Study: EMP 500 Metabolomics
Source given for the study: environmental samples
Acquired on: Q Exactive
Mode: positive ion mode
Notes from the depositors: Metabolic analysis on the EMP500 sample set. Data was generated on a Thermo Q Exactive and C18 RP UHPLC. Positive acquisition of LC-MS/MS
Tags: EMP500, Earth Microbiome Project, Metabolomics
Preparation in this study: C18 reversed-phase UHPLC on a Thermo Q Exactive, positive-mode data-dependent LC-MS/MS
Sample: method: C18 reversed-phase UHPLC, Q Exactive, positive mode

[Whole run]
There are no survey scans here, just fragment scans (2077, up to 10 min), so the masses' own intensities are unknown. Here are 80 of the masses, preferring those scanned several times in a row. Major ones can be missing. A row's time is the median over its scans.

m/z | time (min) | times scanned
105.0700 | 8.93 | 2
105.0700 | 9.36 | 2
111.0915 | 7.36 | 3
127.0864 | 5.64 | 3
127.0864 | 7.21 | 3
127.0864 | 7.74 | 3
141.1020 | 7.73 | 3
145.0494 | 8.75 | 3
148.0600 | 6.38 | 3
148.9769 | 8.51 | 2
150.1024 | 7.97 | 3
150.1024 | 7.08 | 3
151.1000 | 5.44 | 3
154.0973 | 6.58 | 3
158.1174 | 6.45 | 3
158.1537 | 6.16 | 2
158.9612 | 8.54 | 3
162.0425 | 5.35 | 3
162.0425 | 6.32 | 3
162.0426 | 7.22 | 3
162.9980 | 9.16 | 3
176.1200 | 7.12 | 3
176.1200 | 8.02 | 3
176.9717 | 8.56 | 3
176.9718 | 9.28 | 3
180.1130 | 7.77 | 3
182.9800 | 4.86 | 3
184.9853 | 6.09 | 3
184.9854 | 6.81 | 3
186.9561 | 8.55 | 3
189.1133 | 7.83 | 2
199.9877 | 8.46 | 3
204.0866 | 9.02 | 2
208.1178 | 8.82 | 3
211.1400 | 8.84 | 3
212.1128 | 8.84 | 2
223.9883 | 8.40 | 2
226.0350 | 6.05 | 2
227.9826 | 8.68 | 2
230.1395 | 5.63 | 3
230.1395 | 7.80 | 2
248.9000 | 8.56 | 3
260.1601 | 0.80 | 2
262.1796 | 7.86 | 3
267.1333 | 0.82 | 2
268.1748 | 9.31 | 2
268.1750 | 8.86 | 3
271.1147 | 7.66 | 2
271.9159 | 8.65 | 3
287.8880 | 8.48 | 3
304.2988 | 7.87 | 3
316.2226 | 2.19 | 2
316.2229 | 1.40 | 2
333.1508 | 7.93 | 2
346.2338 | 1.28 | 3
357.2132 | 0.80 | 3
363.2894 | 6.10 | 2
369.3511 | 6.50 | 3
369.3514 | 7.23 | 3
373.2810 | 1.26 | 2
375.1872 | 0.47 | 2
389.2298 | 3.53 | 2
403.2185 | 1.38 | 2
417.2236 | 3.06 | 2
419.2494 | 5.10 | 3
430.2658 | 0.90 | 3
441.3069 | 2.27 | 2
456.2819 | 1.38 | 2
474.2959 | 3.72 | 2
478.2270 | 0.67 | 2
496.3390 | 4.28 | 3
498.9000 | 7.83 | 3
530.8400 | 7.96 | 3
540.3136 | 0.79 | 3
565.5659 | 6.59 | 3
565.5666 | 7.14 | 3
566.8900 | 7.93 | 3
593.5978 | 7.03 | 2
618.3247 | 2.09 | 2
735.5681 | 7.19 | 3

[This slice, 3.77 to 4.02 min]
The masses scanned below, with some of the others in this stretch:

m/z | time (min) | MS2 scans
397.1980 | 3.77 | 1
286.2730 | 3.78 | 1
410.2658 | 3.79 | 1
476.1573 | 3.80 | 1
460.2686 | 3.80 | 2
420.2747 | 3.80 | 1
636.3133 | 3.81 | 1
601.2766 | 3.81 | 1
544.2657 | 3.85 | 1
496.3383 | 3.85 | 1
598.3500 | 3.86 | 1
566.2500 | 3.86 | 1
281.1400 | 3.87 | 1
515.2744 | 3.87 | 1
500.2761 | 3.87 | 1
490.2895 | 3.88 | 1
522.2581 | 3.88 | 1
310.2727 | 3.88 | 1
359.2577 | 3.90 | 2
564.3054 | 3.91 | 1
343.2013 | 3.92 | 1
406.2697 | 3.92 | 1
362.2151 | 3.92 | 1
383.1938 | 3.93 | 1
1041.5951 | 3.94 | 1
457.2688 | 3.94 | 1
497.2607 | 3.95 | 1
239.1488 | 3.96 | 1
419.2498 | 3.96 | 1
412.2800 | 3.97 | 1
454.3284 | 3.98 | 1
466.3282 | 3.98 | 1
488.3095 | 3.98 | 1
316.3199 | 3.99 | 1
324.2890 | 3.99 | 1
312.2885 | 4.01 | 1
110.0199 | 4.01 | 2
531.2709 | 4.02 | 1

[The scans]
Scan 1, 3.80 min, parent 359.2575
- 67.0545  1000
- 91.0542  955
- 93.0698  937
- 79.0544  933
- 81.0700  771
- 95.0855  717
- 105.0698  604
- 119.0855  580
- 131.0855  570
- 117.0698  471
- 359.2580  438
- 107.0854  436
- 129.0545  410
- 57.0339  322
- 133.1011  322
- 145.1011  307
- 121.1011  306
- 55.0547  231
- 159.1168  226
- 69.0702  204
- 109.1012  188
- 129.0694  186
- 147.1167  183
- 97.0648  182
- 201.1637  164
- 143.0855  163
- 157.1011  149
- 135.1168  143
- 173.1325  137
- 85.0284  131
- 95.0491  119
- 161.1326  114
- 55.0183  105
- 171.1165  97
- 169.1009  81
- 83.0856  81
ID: Composition C23H35O3+; not identified further.
Peak assignments:
  55.0183 C3H3O+
  55.0547 C4H7+
  57.0339 C3H5O+
  67.0545 C5H7+
  69.0702 C5H9+
  79.0544 C6H7+
  81.0700 C6H9+
  83.0856 C6H11+
  85.0284 C4H5O2+
  91.0542 C7H7+
  93.0698 C7H9+
  95.0491 C6H7O+
  95.0855 C7H11+
  97.0648 C6H9O+
  105.0698 C8H9+
  107.0854 C8H11+
  109.1012 C8H13+
  117.0698 C9H9+
  119.0855 C9H11+
  121.1011 C9H13+
  129.0545 C6H9O3+
  129.0694 C10H9+
  131.0855 C10H11+
  133.1011 C10H13+
  135.1168 C10H15+
  143.0855 C11H11+
  145.1011 C11H13+
  147.1167 C11H15+
  157.1011 C12H13+
  159.1168 C12H15+
  161.1326 C12H17+ (C11H18O3 lost)
  169.1009 C13H13+ (C10H22O3 lost)
  171.1165 C13H15+ (C10H20O3 lost)
  173.1325 C13H17+ (C10H18O3 lost)
  201.1637 C15H21+ (C8H14O3 lost)
  359.2580 precursor

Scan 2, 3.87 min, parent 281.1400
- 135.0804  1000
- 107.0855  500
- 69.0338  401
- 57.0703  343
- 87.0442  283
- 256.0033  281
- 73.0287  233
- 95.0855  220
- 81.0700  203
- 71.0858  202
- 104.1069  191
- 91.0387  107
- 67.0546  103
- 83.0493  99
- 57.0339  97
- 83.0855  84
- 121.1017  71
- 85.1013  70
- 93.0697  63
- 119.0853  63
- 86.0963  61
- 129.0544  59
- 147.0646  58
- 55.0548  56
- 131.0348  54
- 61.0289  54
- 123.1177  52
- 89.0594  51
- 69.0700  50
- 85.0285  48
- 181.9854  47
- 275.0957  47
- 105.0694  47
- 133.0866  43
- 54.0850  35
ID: Small ions: 135.0804 C9H11O+, 129.0544 C6H9O3+, 121.1017 C9H13+, 119.0853 C9H11+, 107.0855 C8H11+, 95.0855 C7H11+, 93.0697 C7H9+, 91.0387 C3H7O3+, 89.0594 C4H9O2+, 87.0442 C4H7O2+, 86.0963 C5H12N+, 85.1013 C6H13+, 83.0855 C6H11+, 83.0493 C5H7O+, 81.0700 C6H9+, 73.0287 C3H5O2+, 71.0858 C5H11+, 69.0338 C4H5O+, 67.0546 C5H7+, 61.0289 C2H5O2+, 57.0703 C4H9+, 57.0339 C3H5O+, 55.0548 C4H7+. Formula: undetermined. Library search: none.

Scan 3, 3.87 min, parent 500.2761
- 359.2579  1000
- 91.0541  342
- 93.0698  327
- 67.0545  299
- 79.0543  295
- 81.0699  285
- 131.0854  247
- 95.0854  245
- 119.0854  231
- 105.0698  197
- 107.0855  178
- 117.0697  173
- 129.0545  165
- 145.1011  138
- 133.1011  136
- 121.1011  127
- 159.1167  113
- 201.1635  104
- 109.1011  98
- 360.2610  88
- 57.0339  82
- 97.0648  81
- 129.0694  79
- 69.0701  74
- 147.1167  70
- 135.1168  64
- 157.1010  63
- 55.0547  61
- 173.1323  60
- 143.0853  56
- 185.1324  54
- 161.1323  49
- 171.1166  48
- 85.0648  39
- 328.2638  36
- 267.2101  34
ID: [M+H]+ of LPE 20:5, C25H42NO7P (rule-based lipid annotation).
Peak assignments:
  55.0547 C4H7+
  57.0339 C3H5O+
  67.0545 C5H7+
  69.0701 C5H9+
  79.0543 C6H7+
  81.0699 C6H9+
  91.0541 C7H7+
  93.0698 C7H9+
  95.0854 C7H11+
  97.0648 C6H9O+
  105.0698 C8H9+
  107.0855 C8H11+
  109.1011 C8H13+
  117.0697 C9H9+
  119.0854 C9H11+
  121.1011 C9H13+
  129.0545 C6H9O3+
  129.0694 C10H9+
  131.0854 C10H11+
  133.1011 C10H13+
  135.1168 C10H15+
  143.0853 C11H11+
  145.1011 C11H13+
  147.1167 C11H15+
  157.1010 C12H13+
  159.1167 C12H15+
  161.1323 C12H17+
  171.1166 C13H15+
  173.1323 C13H17+
  185.1324 C14H17+
  201.1635 C15H21+
  359.2579 C23H35O3+ (C2H8NO4P lost)

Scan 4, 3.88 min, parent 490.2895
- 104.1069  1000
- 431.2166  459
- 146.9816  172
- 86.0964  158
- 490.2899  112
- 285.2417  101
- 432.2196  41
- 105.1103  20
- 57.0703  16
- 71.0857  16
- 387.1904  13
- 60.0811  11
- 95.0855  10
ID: LPC 14:0, C22H46NO7P, [M+Na]+ (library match).
Peak assignments:
  86.0964 C5H12N+
  104.1069 C5H14NO+
  146.9816 C2H5NaO4P+
  285.2417 C17H33O3+
  387.1904 C17H33NaO6P+ (C5H13NO lost)
  431.2166 C19H37NaO7P+ (C3H9N lost)
  490.2899 precursor

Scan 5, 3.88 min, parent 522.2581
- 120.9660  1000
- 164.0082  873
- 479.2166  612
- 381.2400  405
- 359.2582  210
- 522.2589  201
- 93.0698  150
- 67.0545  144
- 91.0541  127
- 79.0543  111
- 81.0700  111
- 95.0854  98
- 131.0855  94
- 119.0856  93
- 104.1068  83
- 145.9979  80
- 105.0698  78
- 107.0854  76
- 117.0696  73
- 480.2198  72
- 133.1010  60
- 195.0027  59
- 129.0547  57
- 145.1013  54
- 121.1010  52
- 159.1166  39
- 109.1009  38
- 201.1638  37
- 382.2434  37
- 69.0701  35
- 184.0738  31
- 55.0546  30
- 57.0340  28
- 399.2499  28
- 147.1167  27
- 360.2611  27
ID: Comes out with scan 3, and together they fit one molecule, C25H42NO7P, as [M+H]+ there and [M+Na]+ here. So this ion is probably C25H42NNaO7P+.
Peak assignments:
  67.0545 C5H7+
  79.0543 C6H7+
  81.0700 C6H9+
  91.0541 C7H7+
  93.0698 C7H9+
  95.0854 C7H11+
  104.1068 C5H14NO+
  105.0698 C8H9+
  107.0854 C8H11+
  117.0696 C9H9+
  119.0856 C9H11+
  121.1010 C9H13+
  129.0547 C6H9O3+
  131.0855 C10H11+
  133.1010 C10H13+
  145.1013 C11H13+
  145.9979 C2H6NNaO3P+
  164.0082 C2H8NNaO4P+
  195.0027 C3H9NaO6P+
  359.2582 C23H35O3+ (C2H7NNaO4P lost)
  479.2166 C23H37NaO7P+ (C2H5N lost)
  522.2589 precursor

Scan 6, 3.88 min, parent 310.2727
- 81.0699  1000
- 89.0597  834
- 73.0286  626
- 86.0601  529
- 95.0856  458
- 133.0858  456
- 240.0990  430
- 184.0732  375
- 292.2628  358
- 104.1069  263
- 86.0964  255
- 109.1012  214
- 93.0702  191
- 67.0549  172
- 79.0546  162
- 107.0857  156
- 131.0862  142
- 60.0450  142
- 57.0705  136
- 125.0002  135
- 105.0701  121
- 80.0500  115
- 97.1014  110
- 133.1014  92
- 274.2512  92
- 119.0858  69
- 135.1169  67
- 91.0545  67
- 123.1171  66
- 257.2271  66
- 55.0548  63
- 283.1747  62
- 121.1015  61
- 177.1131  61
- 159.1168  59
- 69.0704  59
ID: Neutral losses: H2O to 292.2628. Small ions: 135.1169 C10H15+, 123.1171 C9H15+, 121.1015 C9H13+, 109.1012 C8H13+, 107.0857 C8H11+, 105.0701 C8H9+, 104.1069 C5H14NO+, 97.1014 C7H13+, 95.0856 C7H11+, 93.0702 C7H9+, 91.0545 C7H7+, 89.0597 C4H9O2+, 86.0964 C5H12N+, 86.0601 C4H8NO+, 81.0699 C6H9+, 80.0500 C5H6N+, 79.0546 C6H7+, 73.0286 C3H5O2+, 69.0704 C5H9+, 67.0549 C5H7+, 60.0450 C2H6NO+, 57.0705 C4H9+, 55.0548 C4H7+. Commonly read as 104.1069 (choline), 89.0597 (polyethylene glycol unit), though other structures fit. Formula: undetermined. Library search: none. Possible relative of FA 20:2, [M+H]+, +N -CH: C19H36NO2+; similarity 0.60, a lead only.

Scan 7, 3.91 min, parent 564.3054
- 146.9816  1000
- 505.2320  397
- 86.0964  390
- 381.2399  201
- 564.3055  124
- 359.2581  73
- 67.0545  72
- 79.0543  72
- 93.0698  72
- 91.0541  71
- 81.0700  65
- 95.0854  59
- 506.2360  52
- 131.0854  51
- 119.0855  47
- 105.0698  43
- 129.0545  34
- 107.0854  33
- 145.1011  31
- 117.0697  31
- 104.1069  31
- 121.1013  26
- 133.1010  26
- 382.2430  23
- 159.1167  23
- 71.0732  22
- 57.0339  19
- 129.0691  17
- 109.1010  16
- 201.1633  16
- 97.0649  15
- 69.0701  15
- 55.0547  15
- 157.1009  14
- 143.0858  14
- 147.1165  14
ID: Probably LPC 20:5, C28H48NO7P, as [M+Na]+.
Peak assignments:
  67.0545 C5H7+
  79.0543 C6H7+
  81.0700 C6H9+
  86.0964 C5H12N+
  91.0541 C7H7+
  93.0698 C7H9+
  95.0854 C7H11+
  105.0698 C8H9+
  119.0855 C9H11+
  131.0854 C10H11+
  146.9816 C2H5NaO4P+
  359.2581 C23H35O3+
  505.2320 C25H39NaO7P+ (C3H9N lost)
  564.3055 precursor

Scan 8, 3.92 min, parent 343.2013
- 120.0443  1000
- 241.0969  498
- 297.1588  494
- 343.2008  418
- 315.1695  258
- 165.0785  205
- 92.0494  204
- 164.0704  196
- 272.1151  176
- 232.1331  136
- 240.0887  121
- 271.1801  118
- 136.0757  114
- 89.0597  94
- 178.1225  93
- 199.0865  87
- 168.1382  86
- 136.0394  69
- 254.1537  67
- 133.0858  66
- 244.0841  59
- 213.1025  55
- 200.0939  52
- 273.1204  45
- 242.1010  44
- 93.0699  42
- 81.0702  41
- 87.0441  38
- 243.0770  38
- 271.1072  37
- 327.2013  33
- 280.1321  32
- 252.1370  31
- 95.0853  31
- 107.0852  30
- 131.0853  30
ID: Ion C20H27N2O3+, likely [M+H]+ of C20H26N2O3; structure open.
Peak assignments:
  81.0702 C6H9+
  92.0494 C6H6N+
  93.0699 C7H9+
  120.0443 C7H6NO+
  136.0394 C7H6NO2+
  136.0757 C8H10NO+
  164.0704 C9H10NO2+ (C11H17NO lost)
  165.0785 C9H11NO2+•
  168.1382 C10H18NO+ (C10H9NO2 lost)
  178.1225 C11H16NO+ (C9H11NO2 lost)
  199.0865 C12H11N2O+ (C8H16O2 lost)
  213.1025 C13H13N2O+ (C7H14O2 lost)
  232.1331 C14H18NO2+ (C6H9NO lost)
  240.0887 C14H12N2O2+•
  241.0969 C14H13N2O2+ (C6H14O lost)
  254.1537 C17H20NO+ (C3H7NO2 lost)
  271.1801 C17H23N2O+ (C3H4O2 lost)
  272.1151 C15H16N2O3+•
  297.1588 C18H21N2O2+ (C2H6O lost)
  315.1695 C18H23N2O3+ (C2H4 lost)
  343.2008 precursor

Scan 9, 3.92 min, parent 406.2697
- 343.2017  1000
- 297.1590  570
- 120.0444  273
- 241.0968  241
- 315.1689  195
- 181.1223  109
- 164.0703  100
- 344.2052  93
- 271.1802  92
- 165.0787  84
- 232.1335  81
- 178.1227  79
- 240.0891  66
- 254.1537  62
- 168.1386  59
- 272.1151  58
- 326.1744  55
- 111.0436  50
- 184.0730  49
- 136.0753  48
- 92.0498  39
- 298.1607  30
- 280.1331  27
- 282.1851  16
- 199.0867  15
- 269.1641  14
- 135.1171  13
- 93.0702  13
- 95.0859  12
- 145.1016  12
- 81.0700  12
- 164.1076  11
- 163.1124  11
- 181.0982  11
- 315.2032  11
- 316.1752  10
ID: Ion formula probably C22H36N3O4+.
Peak assignments:
  111.0436 C6H7O2+
  120.0444 C7H6NO+
  136.0753 C8H10NO+
  164.0703 C9H10NO2+
  168.1386 C10H18NO+
  178.1227 C11H16NO+
  181.1223 C11H17O2+
  232.1335 C14H18NO2+ (C8H18N2O2 lost)
  271.1802 C17H23N2O+ (C5H13NO3 lost)
  343.2017 C20H27N2O3+

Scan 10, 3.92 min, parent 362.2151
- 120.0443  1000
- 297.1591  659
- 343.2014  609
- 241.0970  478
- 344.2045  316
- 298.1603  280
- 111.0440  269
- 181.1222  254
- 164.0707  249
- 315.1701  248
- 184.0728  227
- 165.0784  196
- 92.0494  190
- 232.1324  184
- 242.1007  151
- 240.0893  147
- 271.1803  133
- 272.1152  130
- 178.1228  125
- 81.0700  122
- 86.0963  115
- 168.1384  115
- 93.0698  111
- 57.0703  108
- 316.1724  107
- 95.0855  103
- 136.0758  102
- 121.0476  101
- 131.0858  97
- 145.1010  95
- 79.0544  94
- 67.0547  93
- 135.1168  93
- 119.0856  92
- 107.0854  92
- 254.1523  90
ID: Neutral losses: H2O to 344.2045. Small ions: 168.1384 C10H18NO+, 145.1010 C11H13+, 136.0758 C8H10NO+, 135.1168 C10H15+, 131.0858 C10H11+, 119.0856 C9H11+, 111.0440 C6H7O2+, 107.0854 C8H11+, 95.0855 C7H11+, 93.0698 C7H9+, 92.0494 C6H6N+, 86.0963 C5H12N+, 81.0700 C6H9+, 79.0544 C6H7+, 67.0547 C5H7+, 57.0703 C4H9+. Formula: undetermined. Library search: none.

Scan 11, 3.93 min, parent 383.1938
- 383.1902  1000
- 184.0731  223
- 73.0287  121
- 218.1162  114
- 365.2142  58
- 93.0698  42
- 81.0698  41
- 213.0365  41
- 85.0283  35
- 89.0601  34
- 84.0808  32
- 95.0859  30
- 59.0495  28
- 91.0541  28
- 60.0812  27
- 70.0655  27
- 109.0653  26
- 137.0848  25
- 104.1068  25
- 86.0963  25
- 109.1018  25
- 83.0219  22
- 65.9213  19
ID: Small ions: 109.1018 C8H13+, 109.0653 C7H9O+, 104.1068 C5H14NO+, 95.0859 C7H11+, 93.0698 C7H9+, 91.0541 C7H7+, 89.0601 C4H9O2+, 86.0963 C5H12N+, 85.0283 C4H5O2+, 84.0808 C5H10N+, 81.0698 C6H9+, 73.0287 C3H5O2+, 70.0655 C4H8N+, 60.0812 C3H10N+, 59.0495 C3H7O+. Commonly read as 89.0601 (polyethylene glycol unit), 85.0283 (the acylcarnitine marker), though other structures fit. Formula: undetermined. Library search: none.

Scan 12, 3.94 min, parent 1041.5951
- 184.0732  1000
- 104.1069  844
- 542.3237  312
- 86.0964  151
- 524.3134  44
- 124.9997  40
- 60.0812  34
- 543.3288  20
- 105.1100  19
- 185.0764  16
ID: Small ions: 104.1069 C5H14NO+, 86.0964 C5H12N+. Commonly read as 104.1069 (choline), though other structures fit. Formula: undetermined. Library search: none.

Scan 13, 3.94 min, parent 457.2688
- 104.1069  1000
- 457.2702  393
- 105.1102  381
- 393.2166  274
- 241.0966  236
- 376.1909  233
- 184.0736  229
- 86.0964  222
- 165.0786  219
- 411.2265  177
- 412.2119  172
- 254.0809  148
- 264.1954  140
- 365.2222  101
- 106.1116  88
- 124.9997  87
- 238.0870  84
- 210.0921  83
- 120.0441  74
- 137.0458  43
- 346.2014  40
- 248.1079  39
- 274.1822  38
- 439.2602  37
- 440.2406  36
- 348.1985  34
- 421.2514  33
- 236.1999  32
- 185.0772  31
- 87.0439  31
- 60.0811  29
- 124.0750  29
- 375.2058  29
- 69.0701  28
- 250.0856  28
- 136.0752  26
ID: Ion formula probably C26H37N2O5+.
Peak assignments:
  86.0964 C5H12N+
  104.1069 C5H14NO+
  120.0441 C7H6NO+
  165.0786 C9H11NO2+•
  210.0921 C14H12NO+
  238.0870 C15H12NO2+
  241.0966 C14H13N2O2+
  254.0809 C15H12NO3+
  264.1954 C16H26NO2+ (C10H11NO3 lost)
  365.2222 C23H29N2O2+ (C3H8O3 lost)
  376.1909 C24H26NO3+
  393.2166 C24H29N2O3+
  411.2265 C24H31N2O4+ (C2H6O lost)
  412.2119 C24H30NO5+ (C2H7N lost)
  457.2702 precursor

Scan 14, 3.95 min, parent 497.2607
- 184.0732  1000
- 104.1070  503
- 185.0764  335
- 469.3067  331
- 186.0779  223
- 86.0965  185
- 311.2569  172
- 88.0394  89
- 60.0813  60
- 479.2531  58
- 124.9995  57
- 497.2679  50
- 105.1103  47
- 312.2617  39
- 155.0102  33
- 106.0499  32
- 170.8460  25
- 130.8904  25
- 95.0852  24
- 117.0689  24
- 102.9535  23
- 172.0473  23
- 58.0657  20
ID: Small ions: 104.1070 C5H14NO+, 88.0394 C3H6NO2+, 86.0965 C5H12N+, 60.0813 C3H10N+. Commonly read as 104.1070 (choline), though other structures fit. Tentative formulas, best first: C26H38N2NaO6+, score 0.19. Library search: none.

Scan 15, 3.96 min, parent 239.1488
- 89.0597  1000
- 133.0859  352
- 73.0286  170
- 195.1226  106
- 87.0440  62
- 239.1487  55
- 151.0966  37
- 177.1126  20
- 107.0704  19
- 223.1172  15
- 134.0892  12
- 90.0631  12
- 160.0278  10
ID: Composition C10H23O6+; not identified further. Likely class: Organooxygen compounds.
Peak assignments:
  73.0286 C3H5O2+
  87.0440 C4H7O2+
  89.0597 C4H9O2+ (C6H14O4 lost)
  133.0859 C6H13O3+ (C4H10O3 lost)
  195.1226 C8H19O5+ (C2H4O lost)
  239.1487 precursor

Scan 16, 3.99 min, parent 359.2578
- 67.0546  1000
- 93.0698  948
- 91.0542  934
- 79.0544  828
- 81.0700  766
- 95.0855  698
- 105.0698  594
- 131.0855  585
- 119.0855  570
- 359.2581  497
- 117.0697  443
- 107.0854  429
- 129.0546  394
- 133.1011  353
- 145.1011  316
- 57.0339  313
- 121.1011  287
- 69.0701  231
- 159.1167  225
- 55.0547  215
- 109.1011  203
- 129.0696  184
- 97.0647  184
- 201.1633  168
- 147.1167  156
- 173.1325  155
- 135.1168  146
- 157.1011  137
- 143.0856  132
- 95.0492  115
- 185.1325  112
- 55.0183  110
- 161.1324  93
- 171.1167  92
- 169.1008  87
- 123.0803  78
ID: Composition C23H35O3+; not identified further.
Peak assignments:
  55.0183 C3H3O+
  55.0547 C4H7+
  57.0339 C3H5O+
  67.0546 C5H7+
  69.0701 C5H9+
  79.0544 C6H7+
  81.0700 C6H9+
  91.0542 C7H7+
  93.0698 C7H9+
  95.0492 C6H7O+
  95.0855 C7H11+
  97.0647 C6H9O+
  105.0698 C8H9+
  107.0854 C8H11+
  109.1011 C8H13+
  117.0697 C9H9+
  119.0855 C9H11+
  121.1011 C9H13+
  123.0803 C8H11O+
  129.0546 C6H9O3+
  129.0696 C10H9+
  131.0855 C10H11+
  133.1011 C10H13+
  135.1168 C10H15+
  143.0856 C11H11+
  145.1011 C11H13+
  147.1167 C11H15+
  157.1011 C12H13+
  159.1167 C12H15+
  161.1324 C12H17+ (C11H18O3 lost)
  169.1008 C13H13+ (C10H22O3 lost)
  171.1167 C13H15+ (C10H20O3 lost)
  173.1325 C13H17+ (C10H18O3 lost)
  185.1325 C14H17+ (C9H18O3 lost)
  201.1633 C15H21+ (C8H14O3 lost)
  359.2581 precursor

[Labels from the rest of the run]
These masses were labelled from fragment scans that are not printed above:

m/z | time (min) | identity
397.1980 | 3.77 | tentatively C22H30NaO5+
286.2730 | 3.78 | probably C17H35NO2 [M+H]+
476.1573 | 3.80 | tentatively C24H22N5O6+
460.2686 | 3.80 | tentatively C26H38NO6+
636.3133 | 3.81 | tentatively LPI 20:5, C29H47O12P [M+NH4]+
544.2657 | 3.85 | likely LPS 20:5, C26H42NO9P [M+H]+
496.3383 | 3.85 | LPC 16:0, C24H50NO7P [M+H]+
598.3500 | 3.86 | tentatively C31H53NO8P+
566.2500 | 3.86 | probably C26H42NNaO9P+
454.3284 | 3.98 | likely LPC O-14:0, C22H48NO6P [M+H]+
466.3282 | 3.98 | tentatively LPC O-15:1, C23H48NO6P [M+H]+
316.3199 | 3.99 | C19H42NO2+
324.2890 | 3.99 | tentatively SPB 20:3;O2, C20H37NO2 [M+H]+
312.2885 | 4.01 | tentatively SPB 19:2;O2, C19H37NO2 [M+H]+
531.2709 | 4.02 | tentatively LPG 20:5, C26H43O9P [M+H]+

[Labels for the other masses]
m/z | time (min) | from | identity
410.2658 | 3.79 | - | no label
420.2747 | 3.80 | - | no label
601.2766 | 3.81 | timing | probably [M+H-H2O]+ of the molecule that gives 636.3133 (tentatively LPI 20:5)
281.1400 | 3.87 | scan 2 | no label
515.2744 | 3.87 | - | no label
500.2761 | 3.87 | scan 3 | LPE 20:5, C25H42NO7P [M+H]+
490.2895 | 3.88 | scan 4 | putatively LPC 14:0, C22H46NO7P [M+Na]+
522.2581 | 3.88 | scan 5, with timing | probably [M+Na]+ of the molecule that gives 500.2761 (LPE 20:5)
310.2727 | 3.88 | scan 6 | no label
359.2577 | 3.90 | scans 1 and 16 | C23H35O3+
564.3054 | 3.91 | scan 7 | likely LPC 20:5, C28H48NO7P [M+Na]+
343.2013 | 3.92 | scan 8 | probably C20H26N2O3 [M+H]+
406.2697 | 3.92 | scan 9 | tentatively C22H36N3O4+
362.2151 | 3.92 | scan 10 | no label
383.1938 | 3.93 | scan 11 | no label
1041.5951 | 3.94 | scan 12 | no label
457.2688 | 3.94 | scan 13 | tentatively C26H37N2O5+
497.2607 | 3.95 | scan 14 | no label
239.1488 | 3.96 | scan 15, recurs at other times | C10H23O6+ (perhaps background, or a peak's tail)
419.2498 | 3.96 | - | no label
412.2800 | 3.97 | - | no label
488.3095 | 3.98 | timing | probably [M+Na]+ of the molecule that gives 466.3282 (tentatively LPC O-15:1)
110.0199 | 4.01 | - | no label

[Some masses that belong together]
- At 3.81 min, 2 masses probably come from one molecule, tentatively LPI 20:5 (C29H47O12P): 636.3133 [M+NH4]+ and 601.2766 [M+H-H2O]+.
- At 3.87 min, 2 masses probably come from one molecule, LPE 20:5 (C25H42NO7P): 500.2761 [M+H]+ and 522.2581 [M+Na]+.
- At 3.98 min, 2 masses probably come from one molecule, tentatively LPC O-15:1 (C23H48NO6P): 466.3282 [M+H]+ and 488.3095 [M+Na]+.